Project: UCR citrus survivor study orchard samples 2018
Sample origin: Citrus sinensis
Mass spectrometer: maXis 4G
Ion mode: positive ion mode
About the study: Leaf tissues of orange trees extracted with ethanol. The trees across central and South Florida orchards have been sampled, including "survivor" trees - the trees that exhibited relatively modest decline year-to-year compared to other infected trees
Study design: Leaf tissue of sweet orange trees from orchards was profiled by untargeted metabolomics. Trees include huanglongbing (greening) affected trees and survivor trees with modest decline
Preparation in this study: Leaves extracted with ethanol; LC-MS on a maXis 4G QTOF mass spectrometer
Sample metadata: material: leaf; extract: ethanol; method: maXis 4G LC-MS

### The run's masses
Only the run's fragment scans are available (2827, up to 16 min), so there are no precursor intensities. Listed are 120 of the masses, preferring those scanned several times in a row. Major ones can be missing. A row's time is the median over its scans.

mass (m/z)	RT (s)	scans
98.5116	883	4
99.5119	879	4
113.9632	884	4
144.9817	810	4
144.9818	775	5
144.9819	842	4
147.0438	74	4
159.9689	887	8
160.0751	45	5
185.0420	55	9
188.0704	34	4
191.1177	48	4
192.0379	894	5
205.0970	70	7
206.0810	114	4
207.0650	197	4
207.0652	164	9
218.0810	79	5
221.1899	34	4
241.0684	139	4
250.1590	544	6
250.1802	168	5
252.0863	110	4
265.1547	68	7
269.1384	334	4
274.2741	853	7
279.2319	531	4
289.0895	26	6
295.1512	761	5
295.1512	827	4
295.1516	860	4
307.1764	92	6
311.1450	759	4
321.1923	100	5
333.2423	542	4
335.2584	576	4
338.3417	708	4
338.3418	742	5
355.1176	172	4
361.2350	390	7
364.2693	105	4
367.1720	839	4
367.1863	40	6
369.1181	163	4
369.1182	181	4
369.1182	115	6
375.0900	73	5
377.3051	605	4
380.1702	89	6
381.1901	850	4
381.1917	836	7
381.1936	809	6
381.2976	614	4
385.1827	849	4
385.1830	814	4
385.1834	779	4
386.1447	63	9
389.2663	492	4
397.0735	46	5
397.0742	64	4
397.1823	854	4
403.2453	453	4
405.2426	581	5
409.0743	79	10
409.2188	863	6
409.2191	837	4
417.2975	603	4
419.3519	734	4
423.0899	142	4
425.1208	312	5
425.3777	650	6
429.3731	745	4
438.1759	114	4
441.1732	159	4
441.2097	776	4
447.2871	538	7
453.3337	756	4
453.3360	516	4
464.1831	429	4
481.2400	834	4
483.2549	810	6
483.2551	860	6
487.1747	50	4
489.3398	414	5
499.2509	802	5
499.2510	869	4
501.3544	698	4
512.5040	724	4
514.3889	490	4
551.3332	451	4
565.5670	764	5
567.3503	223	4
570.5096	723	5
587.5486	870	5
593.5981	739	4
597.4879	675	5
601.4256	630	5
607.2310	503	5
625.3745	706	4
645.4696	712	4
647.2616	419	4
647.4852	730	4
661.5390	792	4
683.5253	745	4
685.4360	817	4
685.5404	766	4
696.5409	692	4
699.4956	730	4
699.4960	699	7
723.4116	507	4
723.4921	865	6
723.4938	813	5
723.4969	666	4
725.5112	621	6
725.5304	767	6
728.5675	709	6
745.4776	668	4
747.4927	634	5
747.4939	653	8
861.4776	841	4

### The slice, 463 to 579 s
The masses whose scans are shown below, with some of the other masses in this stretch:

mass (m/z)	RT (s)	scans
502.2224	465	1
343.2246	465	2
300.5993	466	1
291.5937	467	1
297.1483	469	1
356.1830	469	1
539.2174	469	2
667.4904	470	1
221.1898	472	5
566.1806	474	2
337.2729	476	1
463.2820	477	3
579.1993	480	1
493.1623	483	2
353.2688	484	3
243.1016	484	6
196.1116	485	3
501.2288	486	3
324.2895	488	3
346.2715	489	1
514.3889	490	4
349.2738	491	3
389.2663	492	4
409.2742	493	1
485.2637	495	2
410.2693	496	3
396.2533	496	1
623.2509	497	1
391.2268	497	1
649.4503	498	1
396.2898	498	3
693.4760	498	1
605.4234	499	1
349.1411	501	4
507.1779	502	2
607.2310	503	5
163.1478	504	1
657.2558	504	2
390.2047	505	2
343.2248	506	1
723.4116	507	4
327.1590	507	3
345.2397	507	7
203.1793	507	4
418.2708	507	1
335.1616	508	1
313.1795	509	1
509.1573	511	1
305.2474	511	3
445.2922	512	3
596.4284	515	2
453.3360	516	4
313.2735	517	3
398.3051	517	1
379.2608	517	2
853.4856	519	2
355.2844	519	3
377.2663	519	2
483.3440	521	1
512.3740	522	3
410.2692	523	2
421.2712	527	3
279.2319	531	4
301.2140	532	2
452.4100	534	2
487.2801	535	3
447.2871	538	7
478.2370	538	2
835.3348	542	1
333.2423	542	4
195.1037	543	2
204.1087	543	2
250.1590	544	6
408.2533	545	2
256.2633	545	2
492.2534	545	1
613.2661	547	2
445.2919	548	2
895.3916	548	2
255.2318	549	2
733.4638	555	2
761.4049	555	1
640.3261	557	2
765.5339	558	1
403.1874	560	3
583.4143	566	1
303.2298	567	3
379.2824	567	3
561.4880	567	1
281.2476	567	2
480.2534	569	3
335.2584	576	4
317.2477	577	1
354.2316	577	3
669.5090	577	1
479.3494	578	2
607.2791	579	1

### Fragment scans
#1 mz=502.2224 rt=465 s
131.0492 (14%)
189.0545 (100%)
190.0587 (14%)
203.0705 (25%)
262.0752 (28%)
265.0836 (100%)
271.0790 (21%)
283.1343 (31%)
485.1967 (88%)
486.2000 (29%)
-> The ion is C30H32NO6+.

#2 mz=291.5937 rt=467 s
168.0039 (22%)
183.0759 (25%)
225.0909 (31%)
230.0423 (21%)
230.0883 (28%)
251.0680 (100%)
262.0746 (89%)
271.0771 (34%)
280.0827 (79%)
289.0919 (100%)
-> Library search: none. No formula scored well.

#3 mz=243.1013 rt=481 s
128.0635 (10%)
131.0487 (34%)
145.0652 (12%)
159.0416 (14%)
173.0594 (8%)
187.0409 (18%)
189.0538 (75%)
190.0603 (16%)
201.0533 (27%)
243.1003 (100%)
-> The ion is C15H15O3+. A better scan would help confirm this. Confidence 0.96.
Assigned peaks: 243.1003 = C15H15O3+ precursor | 201.0533 = C12H9O3+ | 189.0538 = C11H9O3+ | 173.0594 = C11H9O2+ | 145.0652 = C10H9O+ | 131.0487 = C9H7O+

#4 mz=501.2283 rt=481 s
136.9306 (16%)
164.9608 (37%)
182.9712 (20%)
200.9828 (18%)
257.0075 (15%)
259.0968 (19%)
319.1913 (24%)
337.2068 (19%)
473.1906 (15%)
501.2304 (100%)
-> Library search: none. No formula scored well.

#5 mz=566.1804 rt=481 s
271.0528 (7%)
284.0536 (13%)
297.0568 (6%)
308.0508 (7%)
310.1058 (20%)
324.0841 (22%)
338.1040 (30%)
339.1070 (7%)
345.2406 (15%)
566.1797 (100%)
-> Likely formula C33H27NO8 ([M+H]+, ion C33H28NO8+). A better scan would help confirm this. Confidence 0.90.
Assigned peaks: 566.1797 = C33H28NO8+ precursor | 324.0841 = C18H14NO5+ | 310.1058 = C18H16NO4+ | 308.0508 = C14H12O8+• | 284.0536 = C15H10NO5+

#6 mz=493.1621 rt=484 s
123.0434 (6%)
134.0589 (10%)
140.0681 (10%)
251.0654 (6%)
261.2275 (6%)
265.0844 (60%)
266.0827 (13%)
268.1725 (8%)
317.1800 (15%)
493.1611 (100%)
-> Likely formula C29H26O6 ([M+Na]+, ion C29H26NaO6+). A better scan would help confirm this. Confidence 0.77.
Assigned peaks: 493.1611 = C29H26NaO6+ precursor | 265.0844 = C17H13O3+ | 123.0434 = C7H7O2+

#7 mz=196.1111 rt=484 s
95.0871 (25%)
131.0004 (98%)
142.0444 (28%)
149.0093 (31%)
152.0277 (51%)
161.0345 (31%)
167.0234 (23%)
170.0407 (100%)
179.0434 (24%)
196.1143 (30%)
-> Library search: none. No formula scored well.

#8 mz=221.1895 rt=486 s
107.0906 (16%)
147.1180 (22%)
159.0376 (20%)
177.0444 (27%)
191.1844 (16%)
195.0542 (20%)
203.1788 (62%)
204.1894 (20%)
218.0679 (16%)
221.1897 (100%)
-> The ion is C15H25O+.

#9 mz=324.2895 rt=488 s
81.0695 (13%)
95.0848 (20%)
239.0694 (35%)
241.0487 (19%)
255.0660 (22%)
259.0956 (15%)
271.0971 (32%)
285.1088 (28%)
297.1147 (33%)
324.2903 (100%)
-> The ion is C20H38NO2+. A better scan would help confirm this. Some main peaks are unassigned, so the spectrum may be mixed.

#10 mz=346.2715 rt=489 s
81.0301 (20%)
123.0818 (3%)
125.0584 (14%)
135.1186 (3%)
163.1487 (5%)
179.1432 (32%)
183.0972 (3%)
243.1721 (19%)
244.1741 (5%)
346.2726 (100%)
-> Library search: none. No formula scored well.

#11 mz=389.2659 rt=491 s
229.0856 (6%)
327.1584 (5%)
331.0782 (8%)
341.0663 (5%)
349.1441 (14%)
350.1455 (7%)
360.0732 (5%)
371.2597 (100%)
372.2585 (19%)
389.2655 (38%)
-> Tentative composition C22H38NaO4+. A better scan would help confirm this.

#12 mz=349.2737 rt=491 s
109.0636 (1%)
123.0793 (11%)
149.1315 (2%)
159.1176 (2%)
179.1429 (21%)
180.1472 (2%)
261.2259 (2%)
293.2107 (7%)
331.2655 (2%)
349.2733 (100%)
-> Likely formula C22H36O3 ([M+H]+, ion C22H37O3+). A better scan would help confirm this. Confidence 0.89.
Possible structures for C22H36O3 [M+H]+ (probability): 0.45 12,15-Epoxy-13,14-dimethyleicosa-10,12,14-trienoic acid, CCCCCc1oc(C=CCCCCCCCCC(=O)O)c(C)c1C | 0.04 10-(4-octylfuran-3-yl)dec-8-enoic acid, CCCCCCCCc1cocc1CC=CCCCCCCC(=O)O | 0.51 other
Assigned peaks: 349.2733 = C22H37O3+ precursor | 293.2107 = C18H29O3+ | 179.1429 = C12H19O+ | 149.1315 = C11H17+ | 123.0793 = C8H11O+ | 109.0636 = C7H9O+

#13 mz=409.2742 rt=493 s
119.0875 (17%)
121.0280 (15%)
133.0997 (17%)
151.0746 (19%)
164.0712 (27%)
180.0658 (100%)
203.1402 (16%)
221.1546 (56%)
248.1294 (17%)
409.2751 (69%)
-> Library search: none. No formula scored well.

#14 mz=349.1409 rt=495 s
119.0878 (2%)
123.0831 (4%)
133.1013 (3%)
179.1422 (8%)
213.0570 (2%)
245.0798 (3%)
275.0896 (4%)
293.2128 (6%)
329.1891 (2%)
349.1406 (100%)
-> Tentative composition C20H22NaO4+. A better scan would help confirm this.

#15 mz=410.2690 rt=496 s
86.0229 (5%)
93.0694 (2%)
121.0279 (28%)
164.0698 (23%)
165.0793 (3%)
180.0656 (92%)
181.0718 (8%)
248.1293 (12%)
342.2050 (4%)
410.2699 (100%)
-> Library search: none. Formula candidates: C26H36NO3+, score 0.82. Top candidate: [M+H]+ of C26H35NO3. Under C26H36NO3+: fragment formulas: 180.0656 C9H10NO3+, 164.0698 C9H10NO2+, 121.0279 C7H5O2+, 86.0229 C3H4NO2+.

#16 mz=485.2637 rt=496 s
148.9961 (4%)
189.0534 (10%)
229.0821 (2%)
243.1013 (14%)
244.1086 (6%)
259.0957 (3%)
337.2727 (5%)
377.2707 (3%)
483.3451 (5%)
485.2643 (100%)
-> Tentatively CCCCCC=CCC=CCCCCCCCC(=O)OCC(O)COP(=O)(O)OCC or a related isomer (C23H43O7P, [M+Na]+). A better scan would help confirm this. Confidence 0.62.
Assigned peaks: 485.2643 = C23H43NaO7P+ precursor | 337.2727 = C21H37O3+ | 244.1086 = C15H16O3+• | 243.1013 = C15H15O3+ | 189.0534 = C11H9O3+ | 148.9961 = C2H7NaO4P+

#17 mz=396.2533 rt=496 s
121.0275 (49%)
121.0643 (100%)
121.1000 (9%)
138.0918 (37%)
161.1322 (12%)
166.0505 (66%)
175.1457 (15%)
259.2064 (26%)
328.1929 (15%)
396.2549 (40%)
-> Likely formula C25H33NO3 ([M+H]+, ion C25H34NO3+). Confidence 0.80.
Assigned peaks: 396.2549 = C25H34NO3+ precursor | 161.1322 = C12H17+ | 138.0918 = C8H12NO+ | 121.1000 = C9H13+ | 121.0643 = C8H9O+ | 121.0275 = C7H5O2+

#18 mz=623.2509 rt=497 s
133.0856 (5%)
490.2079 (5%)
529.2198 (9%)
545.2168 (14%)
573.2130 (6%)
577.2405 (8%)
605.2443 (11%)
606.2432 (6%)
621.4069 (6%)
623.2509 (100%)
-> Tentative composition C35H35N4O7+. Confidence 0.89. Class: Tetrapyrroles and derivatives.
Possible structures for C35H34N4O7 [M+H]+ (probability): 0.15 CCC1=C(C)c2cc3nc(cc4[nH]c(c5c6[nH]c(cc1n2)c(C)c6C(=O)OC5=O)C(CCC(=O)OC)C4C)C(C)=C3C=CC(=O)O | 0.85 other
Assigned peaks: 623.2509 = C35H35N4O7+ precursor | 606.2432 = C35H34N4O6+• | 577.2405 = C34H33N4O5+ | 573.2130 = C34H29N4O5+ | 545.2168 = C33H29N4O4+ | 490.2079 = C28H30N2O6+•

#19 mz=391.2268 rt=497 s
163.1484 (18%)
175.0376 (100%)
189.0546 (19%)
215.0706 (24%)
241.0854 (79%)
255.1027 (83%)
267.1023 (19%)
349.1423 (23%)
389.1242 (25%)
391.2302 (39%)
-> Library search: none. No formula scored well.

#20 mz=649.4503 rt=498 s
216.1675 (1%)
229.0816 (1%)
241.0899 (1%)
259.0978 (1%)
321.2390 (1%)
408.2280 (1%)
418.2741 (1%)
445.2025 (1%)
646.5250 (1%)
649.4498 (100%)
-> Tentative composition C32H66NaO11+. Another ion of the same compound would help confirm this.

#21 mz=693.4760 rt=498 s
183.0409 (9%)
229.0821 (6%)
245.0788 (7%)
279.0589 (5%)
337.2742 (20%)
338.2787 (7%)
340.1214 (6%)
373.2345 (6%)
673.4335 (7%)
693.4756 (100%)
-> Tentative composition C34H70NaO12+. Another ion of the same compound would help confirm this.

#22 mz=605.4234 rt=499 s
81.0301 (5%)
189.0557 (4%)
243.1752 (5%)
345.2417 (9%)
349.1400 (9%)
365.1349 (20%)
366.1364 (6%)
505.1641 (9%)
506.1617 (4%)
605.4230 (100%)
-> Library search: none. No formula scored well.

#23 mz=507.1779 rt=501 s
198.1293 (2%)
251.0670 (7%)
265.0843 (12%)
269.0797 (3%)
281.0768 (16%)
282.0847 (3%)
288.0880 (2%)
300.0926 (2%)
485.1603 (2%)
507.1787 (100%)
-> Tentative composition C30H28NaO6+. A better scan would help confirm this. Confidence 0.84.
Assigned peaks: 507.1787 = C30H28NaO6+ precursor | 282.0847 = C15H15NaO4+• | 281.0768 = C15H14NaO4+ | 269.0797 = C16H13O4+ | 265.0843 = C17H13O3+ | 251.0670 = C14H12NaO3+

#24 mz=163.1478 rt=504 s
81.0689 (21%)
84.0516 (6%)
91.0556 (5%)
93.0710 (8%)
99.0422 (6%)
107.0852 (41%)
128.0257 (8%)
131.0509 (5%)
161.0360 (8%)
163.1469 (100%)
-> The ion is C12H19+. A better scan would help confirm this. Confidence 0.97.
Assigned peaks: 163.1469 = C12H19+ precursor | 107.0852 = C8H11+ | 81.0689 = C6H9+

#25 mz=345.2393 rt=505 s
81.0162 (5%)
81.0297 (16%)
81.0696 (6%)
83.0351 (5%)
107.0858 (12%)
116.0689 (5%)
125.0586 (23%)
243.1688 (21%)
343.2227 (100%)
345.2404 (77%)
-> The ion is C20H34NaO3+. A better scan would help confirm this.

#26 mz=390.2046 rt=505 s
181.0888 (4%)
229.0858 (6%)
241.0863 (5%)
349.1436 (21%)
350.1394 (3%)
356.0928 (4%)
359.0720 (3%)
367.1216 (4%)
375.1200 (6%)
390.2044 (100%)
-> The ion is C23H29NNaO3+. Another ion of the same compound would help confirm this.

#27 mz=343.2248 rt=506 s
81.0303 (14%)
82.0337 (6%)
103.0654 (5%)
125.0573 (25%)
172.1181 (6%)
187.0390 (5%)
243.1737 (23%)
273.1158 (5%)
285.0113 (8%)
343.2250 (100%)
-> Tentative composition C20H32NaO3+.

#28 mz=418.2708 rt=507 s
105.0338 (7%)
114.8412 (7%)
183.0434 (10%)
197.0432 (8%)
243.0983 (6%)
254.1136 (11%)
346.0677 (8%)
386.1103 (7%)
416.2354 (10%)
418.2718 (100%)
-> The ion is C26H37NNaO2+. Another ion of the same compound would help confirm this.

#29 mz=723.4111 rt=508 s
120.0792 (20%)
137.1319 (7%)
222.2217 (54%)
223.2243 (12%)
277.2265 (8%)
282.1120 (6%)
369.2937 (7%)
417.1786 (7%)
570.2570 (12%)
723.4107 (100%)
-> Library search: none. No formula scored well. Fragments with one fitting formula: 137.1319 C10H17+.

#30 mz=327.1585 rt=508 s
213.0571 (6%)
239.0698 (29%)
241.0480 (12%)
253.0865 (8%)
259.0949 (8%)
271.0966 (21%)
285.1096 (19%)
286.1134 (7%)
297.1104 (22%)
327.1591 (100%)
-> Likely formula C20H22O4 ([M+H]+, ion C20H23O4+). A better scan would help confirm this. Confidence 0.72.
Possible structures for C20H22O4 [M+H]+ (probability): 0.06 CC=CCc1c(C=Cc2ccc(O)c(OC)c2)cc(O)cc1OC | 0.05 C=CCc1cc(OC)c(O)c(-c2cc(CC=C)c(O)c(OC)c2)c1 | 0.04 COc1cc(C=Cc2cc(O)c(CC=C(C)C)c(O)c2)ccc1O | 0.03 C=CCc1cc(O)c(-c2c(O)cc(CC=C)cc2OC)c(OC)c1 | 0.82 other
Assigned peaks: 327.1591 = C20H23O4+ precursor | 297.1104 = C18H17O4+ | 271.0966 = C16H15O4+ | 259.0949 = C15H15O4+ | 241.0480 = C14H9O4+ | 239.0698 = C15H11O3+

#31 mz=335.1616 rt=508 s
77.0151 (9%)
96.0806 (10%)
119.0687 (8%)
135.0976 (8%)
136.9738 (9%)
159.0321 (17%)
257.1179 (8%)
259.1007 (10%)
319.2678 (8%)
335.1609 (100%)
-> The ion is C20H24NaO3+. Another ion of the same compound would help confirm this.

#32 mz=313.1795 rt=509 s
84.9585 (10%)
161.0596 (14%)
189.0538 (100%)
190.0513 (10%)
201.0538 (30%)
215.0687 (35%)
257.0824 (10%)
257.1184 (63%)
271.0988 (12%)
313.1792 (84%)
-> Likely formula C20H24O3 ([M+H]+, ion C20H25O3+). Confidence 0.81.
Possible structures for C20H24O3 [M+H]+ (probability): 0.04 CC(C)=CCCC(C)=CCc1c(O)c2c(C)cccc2oc1=O | 0.04 7-hydroxy-2-methyl-6,8-bis(3-methylbut-2-enyl)chromen-4-one, CC(C)=CCc1cc2c(=O)cc(C)oc2c(CC=C(C)C)c1O | 0.04 7-methoxy-3,6-bis(3-methylbut-2-enyl)chromen-2-one, COc1cc2oc(=O)c(CC=C(C)C)cc2cc1CC=C(C)C (in silico) | 0.88 other
Assigned peaks: 313.1792 = C20H25O3+ precursor | 215.0687 = C13H11O3+ | 201.0538 = C12H9O3+ | 189.0538 = C11H9O3+ | 161.0596 = C10H9O2+

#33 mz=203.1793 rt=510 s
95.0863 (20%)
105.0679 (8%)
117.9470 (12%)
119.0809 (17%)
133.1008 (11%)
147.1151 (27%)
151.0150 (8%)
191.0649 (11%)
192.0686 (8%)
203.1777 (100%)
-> Tentative composition C15H23+.

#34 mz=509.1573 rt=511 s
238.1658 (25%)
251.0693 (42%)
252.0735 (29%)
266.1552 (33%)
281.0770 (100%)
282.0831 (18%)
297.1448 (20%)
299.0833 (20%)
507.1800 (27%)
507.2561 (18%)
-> Tentative composition C26H30KO8+. A better scan would help confirm this.

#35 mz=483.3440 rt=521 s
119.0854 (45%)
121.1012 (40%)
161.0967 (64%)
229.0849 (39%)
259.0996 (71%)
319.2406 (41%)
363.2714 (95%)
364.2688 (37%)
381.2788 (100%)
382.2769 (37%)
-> Tentative composition C29H48NaO4+.

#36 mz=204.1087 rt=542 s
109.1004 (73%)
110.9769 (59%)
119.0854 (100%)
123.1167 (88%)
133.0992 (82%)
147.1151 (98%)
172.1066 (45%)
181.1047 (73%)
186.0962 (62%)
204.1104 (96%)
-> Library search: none. No formula scored well. Fragments with one fitting formula: 109.1004 C8H13+.

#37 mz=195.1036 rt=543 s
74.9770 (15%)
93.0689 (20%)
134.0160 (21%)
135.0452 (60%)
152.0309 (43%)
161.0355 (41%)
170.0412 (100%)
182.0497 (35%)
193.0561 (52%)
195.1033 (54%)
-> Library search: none. No formula scored well.

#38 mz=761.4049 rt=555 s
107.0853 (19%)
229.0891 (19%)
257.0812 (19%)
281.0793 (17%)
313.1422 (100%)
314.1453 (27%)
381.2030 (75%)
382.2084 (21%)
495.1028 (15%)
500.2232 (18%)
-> The ion is C48H57O8+. A better scan would help confirm this. Confidence 0.96.
Assigned peaks: 381.2030 = C24H29O4+ | 313.1422 = C19H21O4+ | 281.0793 = C17H13O4+ | 107.0853 = C8H11+

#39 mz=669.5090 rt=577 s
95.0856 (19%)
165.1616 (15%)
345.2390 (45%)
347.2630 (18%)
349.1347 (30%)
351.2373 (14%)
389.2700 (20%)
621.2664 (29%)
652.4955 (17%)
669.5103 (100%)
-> Tentative composition C42H69O6+. A better scan would help confirm this.

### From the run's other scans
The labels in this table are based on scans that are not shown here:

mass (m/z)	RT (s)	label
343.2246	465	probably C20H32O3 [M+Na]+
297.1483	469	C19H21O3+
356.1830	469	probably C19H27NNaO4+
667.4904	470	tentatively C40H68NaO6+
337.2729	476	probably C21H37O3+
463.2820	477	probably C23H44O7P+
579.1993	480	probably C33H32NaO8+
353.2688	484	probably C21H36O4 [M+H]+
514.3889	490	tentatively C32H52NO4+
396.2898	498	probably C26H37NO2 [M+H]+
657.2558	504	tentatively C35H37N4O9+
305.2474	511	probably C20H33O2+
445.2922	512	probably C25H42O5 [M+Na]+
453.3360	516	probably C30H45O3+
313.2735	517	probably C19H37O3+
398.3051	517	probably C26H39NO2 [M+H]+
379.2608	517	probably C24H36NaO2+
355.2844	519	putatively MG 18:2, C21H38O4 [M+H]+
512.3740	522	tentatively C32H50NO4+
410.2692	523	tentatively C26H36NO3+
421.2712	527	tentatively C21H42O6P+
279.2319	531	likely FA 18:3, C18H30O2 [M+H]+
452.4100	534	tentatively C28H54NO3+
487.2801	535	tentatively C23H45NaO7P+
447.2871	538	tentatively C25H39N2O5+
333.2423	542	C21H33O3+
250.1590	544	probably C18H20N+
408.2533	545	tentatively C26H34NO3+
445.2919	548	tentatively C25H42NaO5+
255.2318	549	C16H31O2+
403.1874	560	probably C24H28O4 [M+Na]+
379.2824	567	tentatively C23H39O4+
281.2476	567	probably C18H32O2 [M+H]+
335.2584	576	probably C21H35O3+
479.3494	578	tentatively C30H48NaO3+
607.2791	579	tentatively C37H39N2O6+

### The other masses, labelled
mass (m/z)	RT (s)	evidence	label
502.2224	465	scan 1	probably C30H32NO6+
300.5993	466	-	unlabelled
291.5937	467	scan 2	unlabelled
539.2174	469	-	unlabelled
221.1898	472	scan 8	probably C15H25O+
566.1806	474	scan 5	probably C33H27NO8 [M+H]+
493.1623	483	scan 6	probably C29H26O6 [M+Na]+
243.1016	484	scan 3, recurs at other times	probably C15H15O3+ (perhaps background, or a peak's tail)
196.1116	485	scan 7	unlabelled
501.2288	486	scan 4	unlabelled
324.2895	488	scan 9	probably C20H38NO2+ (the spectrum may be mixed)
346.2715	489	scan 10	unlabelled
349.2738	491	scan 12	probably C22H36O3 [M+H]+
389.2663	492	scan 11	tentatively C22H38NaO4+
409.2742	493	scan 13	unlabelled
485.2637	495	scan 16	tentatively CCCCCC=CCC=CCCCCCCCC(=O)OCC(O)COP(=O)(O)OCC or an isomer, C23H43O7P [M+Na]+
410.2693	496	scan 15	unlabelled
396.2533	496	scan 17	probably C25H33NO3 [M+H]+
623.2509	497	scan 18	tentatively C35H35N4O7+
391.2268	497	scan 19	unlabelled
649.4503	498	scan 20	tentatively C32H66NaO11+
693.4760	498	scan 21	tentatively C34H70NaO12+
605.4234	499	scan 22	unlabelled
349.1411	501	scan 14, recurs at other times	tentatively C20H22NaO4+ (perhaps background, or a peak's tail)
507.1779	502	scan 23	tentatively C30H28NaO6+
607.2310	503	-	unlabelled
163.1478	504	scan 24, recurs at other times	probably C12H19+ (perhaps background, or a peak's tail)
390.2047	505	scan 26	probably C23H29NNaO3+
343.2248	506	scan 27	tentatively C20H32NaO3+
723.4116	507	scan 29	unlabelled
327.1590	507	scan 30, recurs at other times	probably C20H22O4 [M+H]+ (perhaps background, or a peak's tail)
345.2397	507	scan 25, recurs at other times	probably C20H34NaO3+ (perhaps background, or a peak's tail)
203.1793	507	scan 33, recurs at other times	tentatively C15H23+ (perhaps background, or a peak's tail)
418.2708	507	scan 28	probably C26H37NNaO2+
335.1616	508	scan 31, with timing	probably [M+Na]+ of the molecule that gives 313.1795 (C20H24O3)
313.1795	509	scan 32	probably C20H24O3 [M+H]+
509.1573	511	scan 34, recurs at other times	tentatively C26H30KO8+ (perhaps background, or a peak's tail)
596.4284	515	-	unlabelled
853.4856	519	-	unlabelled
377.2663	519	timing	probably [M+Na]+ of the molecule that gives 355.2844 (putatively MG 18:2)
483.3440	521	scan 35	tentatively C29H48NaO4+
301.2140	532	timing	probably [M+Na]+ of the molecule that gives 279.2319 (likely FA 18:3)
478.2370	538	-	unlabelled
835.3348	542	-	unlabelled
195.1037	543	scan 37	unlabelled
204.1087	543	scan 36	unlabelled
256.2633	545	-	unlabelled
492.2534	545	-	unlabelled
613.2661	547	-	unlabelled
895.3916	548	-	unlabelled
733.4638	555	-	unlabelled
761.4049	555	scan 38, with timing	probably [2M+H]+ of the molecule that gives 403.1874 (C24H28O4)
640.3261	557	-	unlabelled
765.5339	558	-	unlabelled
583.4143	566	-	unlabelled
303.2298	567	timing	probably [M+Na]+ of the molecule that gives 281.2476 (C18H32O2)
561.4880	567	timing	probably [2M+H]+ of the molecule that gives 281.2476 (C18H32O2)
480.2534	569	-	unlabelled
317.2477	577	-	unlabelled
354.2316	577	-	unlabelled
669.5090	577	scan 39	tentatively C42H69O6+

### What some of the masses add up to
- At 509 s, 2 masses probably come from one molecule, C20H24O3: 313.1795 [M+H]+ and 335.1616 [M+Na]+.
- At 519 s, 2 masses probably come from one molecule, putatively MG 18:2 (C21H38O4): 355.2844 [M+H]+ and 377.2663 [M+Na]+.
- At 531 s, 2 masses probably come from one molecule, likely FA 18:3 (C18H30O2): 279.2319 [M+H]+ and 301.2140 [M+Na]+.
- At 560 s, 2 masses probably come from one molecule, C24H28O4: 403.1874 [M+Na]+ and 761.4049 [2M+H]+.
- At 567 s, 3 masses probably come from one molecule, C18H32O2: 281.2476 [M+H]+, 303.2298 [M+Na]+ and 561.4880 [2M+H]+.